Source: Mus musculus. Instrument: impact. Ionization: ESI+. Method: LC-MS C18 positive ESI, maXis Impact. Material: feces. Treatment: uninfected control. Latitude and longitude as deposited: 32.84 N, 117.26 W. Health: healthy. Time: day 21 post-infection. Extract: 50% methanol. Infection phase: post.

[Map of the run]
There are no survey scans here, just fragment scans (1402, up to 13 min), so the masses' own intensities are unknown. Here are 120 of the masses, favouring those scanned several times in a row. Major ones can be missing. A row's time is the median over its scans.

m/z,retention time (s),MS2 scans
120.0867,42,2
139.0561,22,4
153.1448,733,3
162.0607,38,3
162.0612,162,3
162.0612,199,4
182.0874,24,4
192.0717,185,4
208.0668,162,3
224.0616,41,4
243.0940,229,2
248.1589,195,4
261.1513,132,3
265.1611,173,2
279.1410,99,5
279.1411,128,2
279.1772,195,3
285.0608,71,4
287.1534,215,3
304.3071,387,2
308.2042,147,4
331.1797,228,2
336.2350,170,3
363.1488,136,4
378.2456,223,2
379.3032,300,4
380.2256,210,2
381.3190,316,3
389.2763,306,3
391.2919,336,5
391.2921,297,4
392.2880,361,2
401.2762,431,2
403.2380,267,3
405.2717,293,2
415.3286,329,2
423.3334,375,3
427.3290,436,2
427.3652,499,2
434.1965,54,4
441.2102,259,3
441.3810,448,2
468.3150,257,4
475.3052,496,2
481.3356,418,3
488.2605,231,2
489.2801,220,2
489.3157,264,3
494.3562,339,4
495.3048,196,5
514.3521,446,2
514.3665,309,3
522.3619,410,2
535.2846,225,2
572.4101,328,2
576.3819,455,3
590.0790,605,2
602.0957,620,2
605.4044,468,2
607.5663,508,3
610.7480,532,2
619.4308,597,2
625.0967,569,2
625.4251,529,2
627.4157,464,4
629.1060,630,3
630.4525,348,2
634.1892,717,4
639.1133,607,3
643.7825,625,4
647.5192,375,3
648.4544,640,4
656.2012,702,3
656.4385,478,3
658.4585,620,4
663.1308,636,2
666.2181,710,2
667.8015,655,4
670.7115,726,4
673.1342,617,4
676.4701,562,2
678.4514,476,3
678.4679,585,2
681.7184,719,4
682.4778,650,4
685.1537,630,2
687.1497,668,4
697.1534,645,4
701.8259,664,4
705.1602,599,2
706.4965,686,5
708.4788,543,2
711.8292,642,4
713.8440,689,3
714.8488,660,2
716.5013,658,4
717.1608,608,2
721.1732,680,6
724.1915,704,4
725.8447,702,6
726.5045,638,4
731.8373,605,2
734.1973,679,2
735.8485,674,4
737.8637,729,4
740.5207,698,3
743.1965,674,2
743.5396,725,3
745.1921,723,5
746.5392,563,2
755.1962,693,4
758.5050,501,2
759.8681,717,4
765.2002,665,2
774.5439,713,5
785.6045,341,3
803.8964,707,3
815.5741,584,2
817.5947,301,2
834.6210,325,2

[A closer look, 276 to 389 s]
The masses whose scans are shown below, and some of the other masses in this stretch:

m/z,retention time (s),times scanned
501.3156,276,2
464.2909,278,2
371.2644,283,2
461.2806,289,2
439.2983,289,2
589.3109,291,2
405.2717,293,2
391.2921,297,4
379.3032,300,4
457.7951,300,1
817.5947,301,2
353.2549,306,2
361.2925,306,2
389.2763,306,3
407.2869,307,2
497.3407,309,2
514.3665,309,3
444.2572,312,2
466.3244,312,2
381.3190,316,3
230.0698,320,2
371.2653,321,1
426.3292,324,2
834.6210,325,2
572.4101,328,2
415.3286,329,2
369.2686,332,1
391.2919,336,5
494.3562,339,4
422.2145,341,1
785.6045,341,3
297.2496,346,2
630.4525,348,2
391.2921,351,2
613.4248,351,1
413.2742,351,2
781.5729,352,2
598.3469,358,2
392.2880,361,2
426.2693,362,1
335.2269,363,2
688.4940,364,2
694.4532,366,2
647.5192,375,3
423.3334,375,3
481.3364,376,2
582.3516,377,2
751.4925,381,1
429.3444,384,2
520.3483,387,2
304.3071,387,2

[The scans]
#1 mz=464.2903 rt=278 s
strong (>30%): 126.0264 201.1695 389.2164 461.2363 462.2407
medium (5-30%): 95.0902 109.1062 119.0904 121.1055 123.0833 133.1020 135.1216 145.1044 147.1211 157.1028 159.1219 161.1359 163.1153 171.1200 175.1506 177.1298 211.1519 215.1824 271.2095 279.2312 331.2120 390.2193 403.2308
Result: Fragments with one fitting formula: 157.1028 C12H13+, 133.1020 C10H13+.

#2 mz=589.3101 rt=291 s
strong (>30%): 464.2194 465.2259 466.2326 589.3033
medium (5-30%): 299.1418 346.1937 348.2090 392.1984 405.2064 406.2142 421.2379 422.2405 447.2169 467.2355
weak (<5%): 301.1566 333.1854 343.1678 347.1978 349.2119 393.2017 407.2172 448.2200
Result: Ion C33H41N4O6+, likely [M+H]+ of C33H40N4O6; structure open. Class: Tetrapyrroles and derivatives.
Structure candidates for C33H40N4O6 [M+H]+, most likely first: CC=C1C(=CC2=NC(=Cc3[nH]c(CC4NC(=O)C(CC)=C4C)c(C)c3CCC(=O)O)C(CCC(=O)O)=C2C)NC(=O)C1C (in silico): 0.13; not listed: 0.87
Peak formulas, by exact mass: 299.1418 = C17H19N2O3+; 346.1937 = C22H24N3O+; 348.2090 = C22H26N3O+; 392.1984 = C23H26N3O3+; 406.2142 = C24H28N3O3+; 447.2169 = C28H31O5+; 464.2194 = C26H30N3O5+; 465.2259 = C28H33O6+; 466.2326 = C26H32N3O5+; 589.3033 = precursor

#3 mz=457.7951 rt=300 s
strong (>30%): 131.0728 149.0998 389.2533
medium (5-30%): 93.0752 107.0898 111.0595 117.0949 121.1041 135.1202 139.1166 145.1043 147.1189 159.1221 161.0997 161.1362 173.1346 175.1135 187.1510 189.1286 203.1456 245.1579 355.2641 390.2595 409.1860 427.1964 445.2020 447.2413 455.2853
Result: No confident match or formula.

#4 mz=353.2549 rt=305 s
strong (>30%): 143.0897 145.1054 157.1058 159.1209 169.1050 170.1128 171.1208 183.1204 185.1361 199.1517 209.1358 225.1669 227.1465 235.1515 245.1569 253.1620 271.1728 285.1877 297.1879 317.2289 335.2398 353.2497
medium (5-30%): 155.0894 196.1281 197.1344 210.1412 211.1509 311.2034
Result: Candidate ion formulas, none certain: C21H37O2S+ 0.29.

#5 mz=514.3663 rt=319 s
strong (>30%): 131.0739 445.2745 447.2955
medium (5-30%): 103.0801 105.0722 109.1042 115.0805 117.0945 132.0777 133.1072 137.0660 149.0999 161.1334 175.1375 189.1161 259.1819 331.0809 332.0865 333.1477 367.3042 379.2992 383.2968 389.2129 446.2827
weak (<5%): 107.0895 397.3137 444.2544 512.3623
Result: Ion formula probably C24H52NO10+. A better scan would help confirm this.
Peak formulas, by exact mass: 161.1334 = C12H17+; 447.2955 = C23H43O8+

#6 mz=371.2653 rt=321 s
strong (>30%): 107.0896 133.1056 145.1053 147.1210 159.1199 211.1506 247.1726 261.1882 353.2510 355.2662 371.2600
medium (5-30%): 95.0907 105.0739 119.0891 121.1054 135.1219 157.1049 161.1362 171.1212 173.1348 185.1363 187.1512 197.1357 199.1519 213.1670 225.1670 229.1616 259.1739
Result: Candidate ion formulas, none certain: C21H39O3S+ 0.09.

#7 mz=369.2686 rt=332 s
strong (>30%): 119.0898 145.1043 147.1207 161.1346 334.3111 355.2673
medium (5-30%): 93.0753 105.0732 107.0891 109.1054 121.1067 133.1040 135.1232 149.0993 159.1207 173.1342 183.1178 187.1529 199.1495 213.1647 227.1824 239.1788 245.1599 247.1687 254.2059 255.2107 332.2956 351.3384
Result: Unassigned.

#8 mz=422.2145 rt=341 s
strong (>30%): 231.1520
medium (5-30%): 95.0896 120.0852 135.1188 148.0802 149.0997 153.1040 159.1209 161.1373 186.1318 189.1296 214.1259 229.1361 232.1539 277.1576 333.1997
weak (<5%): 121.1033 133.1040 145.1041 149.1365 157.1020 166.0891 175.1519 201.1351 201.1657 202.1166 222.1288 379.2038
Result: Fragments with one fitting formula: 135.1188 C10H15+. Candidate ion formulas, none certain: C19H37NO5PS+ 0.11.

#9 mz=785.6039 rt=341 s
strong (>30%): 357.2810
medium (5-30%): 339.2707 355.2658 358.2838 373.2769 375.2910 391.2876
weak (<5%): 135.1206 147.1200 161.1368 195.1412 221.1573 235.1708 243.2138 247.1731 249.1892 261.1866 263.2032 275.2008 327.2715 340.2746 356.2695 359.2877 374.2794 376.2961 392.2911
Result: Ion formula probably C48H81O8+. A better scan would help confirm this.
Peak formulas, by exact mass: 263.2032 = C17H27O2+; 339.2707 = C24H35O+; 355.2658 = C24H35O2+; 357.2810 = C24H37O2+; 373.2769 = C24H37O3+; 375.2910 = C24H39O3+; 391.2876 = C24H39O4+

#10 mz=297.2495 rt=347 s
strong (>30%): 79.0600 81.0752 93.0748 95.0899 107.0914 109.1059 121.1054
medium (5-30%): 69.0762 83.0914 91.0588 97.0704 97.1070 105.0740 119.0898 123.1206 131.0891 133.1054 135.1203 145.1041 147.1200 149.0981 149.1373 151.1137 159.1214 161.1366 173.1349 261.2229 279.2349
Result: No confident match or formula.

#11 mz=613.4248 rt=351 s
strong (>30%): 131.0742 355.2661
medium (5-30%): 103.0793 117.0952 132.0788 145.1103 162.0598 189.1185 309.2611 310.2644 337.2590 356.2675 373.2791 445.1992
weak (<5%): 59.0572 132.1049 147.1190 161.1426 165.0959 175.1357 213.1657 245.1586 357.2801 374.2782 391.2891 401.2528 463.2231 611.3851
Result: Ion formula probably C30H61O12+. A better scan would help confirm this. Some main peaks are unassigned, so the spectrum may be mixed.

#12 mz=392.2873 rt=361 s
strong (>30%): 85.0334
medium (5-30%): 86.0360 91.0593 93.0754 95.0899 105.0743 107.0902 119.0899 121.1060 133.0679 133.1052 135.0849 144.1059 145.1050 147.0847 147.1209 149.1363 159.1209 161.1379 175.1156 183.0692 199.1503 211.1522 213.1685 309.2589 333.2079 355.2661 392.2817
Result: Ion formula probably C24H39O4+. The selected precursor is its M+1 isotope peak.

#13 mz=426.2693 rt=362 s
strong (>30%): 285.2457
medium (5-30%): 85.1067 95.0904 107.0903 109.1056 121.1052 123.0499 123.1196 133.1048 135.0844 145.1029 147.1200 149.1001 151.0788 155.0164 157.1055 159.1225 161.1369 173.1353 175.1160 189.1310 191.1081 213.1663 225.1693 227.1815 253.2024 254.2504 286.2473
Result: Ion formula probably C23H40NO4S+.
Structure candidates for C23H36O4S [M+NH4]+, most likely first: C=CC1(C)CC(OC(=O)CSC)C2(C)C(C)CCC3(CCC(=O)C32)C(C)C1O: 0.15; not listed: 0.85
Peak formulas, by exact mass: 133.1048 = C7H17S+; 135.0844 = C6H15OS+; 145.1029 = C11H13+; 147.1200 = C8H19S+; 149.1001 = C7H17OS+; 151.0788 = C6H15O2S+; 155.0164 = C7H7O2S+; 157.1055 = C9H17S+; 159.1225 = C9H19S+; 161.1369 = C9H21S+; 173.1353 = C10H21S+; 175.1160 = C9H19OS+; 189.1310 = C10H21OS+; 191.1081 = C12H15O2+; 213.1663 = C16H21+; 225.1693 = C14H25S+; 227.1815 = C17H23+; 253.2024 = C16H29S+; 254.2504 = C16H32NO+; 285.2457 = C17H33O3+

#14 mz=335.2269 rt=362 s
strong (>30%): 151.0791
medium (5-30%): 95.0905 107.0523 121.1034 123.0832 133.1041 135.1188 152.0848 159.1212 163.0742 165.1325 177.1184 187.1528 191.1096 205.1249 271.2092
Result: Fragments with one fitting formula: 135.1188 C10H15+, 121.1034 C9H13+. Candidate ion formulas, none certain: C17H35O4S+ 0.35.

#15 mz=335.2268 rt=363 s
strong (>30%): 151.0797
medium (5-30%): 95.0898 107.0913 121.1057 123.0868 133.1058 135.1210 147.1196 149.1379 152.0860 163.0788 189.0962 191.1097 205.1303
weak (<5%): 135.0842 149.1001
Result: Candidate ion formulas, none certain: C17H35O4S+ 0.54. Top candidate: [M+H]+ of C17H34O4S. Assuming C17H35O4S+: fragments: 191.1097 C9H19O2S+, 189.0962 C9H17O2S+, 163.0788 C7H15O2S+, 151.0797 C6H15O2S+, 149.1001 C7H17OS+, 147.1196 C8H19S+, 135.0842 C6H15OS+, 133.1058 C7H17S+.

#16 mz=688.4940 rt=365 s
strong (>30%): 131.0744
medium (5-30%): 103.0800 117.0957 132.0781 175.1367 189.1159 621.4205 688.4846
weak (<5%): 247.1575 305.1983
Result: Ion formula probably C33H70NO13+. A better scan would help confirm this.
Peak formulas, by exact mass: 621.4205 = C32H61O11+; 688.4846 = precursor

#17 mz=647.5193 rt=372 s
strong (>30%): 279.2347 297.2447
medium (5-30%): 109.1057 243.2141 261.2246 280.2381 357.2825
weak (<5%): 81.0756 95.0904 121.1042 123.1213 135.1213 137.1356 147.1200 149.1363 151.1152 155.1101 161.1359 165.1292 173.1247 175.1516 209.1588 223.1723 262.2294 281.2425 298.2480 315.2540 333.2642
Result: Ion formula probably C36H71O9+.
Peak formulas, by exact mass: 243.2141 = C18H27+; 261.2246 = C18H29O+; 279.2347 = C18H31O2+; 297.2447 = C18H33O3+

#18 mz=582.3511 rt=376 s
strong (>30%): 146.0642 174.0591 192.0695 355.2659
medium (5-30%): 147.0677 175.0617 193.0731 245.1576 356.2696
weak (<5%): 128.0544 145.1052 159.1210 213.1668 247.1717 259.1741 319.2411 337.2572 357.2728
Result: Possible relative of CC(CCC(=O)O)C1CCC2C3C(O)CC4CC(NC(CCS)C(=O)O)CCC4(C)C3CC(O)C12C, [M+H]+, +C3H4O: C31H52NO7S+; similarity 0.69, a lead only.

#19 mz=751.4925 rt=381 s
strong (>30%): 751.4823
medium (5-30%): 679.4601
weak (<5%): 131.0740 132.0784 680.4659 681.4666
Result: Ion formula probably C36H72NaO14+. Another ion of the same compound would help confirm this.
Peak formulas, by exact mass: 679.4601 = C33H68NaO12+ (loss of C3H4O2); 751.4823 = precursor

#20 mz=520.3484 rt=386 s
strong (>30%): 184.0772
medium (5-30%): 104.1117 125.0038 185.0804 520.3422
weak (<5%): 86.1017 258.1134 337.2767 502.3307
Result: Ion C26H51NO7P+, likely [M+H]+ of C26H50NO7P; structure open. Class: Glycerophospholipids.
Peak formulas, by exact mass: 184.0772 = C12H10NO+; 520.3422 = precursor

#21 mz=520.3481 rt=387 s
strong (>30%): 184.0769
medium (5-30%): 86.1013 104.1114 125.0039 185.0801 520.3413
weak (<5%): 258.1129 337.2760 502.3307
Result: Ion C26H51NO7P+, likely [M+H]+ of C26H50NO7P; structure open.
Peak formulas, by exact mass: 184.0769 = C12H10NO+; 520.3413 = precursor

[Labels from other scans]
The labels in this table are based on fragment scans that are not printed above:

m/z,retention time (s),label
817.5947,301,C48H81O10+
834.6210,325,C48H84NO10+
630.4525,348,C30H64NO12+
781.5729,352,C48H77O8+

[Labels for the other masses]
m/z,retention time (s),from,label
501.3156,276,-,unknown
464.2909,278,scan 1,unknown
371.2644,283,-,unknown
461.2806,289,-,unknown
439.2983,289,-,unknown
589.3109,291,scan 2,probably C33H40N4O6 [M+H]+
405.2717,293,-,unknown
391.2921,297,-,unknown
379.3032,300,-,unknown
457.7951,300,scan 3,unknown
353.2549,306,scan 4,unknown
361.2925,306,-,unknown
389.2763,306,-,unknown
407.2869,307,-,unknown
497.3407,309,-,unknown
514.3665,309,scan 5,tentatively C24H52NO10+
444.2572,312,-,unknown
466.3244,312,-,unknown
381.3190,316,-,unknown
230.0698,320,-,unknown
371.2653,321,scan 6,unknown
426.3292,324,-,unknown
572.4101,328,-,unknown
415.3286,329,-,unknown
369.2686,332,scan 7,unknown
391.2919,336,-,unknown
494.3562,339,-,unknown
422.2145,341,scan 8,unknown
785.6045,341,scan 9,tentatively C48H81O8+
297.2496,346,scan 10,unknown
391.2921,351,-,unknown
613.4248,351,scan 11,tentatively C30H61O12+ (the spectrum may be mixed)
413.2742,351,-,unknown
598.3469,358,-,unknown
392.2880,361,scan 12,perhaps an isotope peak of C24H39O4+
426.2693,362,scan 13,tentatively C23H40NO4S+
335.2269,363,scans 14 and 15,unknown
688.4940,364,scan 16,tentatively C33H70NO13+
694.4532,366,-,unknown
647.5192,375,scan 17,tentatively C36H71O9+
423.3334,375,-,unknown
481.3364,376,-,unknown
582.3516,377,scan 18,unknown
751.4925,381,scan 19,tentatively C36H72NaO14+
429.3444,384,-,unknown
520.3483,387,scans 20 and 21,probably C26H50NO7P [M+H]+
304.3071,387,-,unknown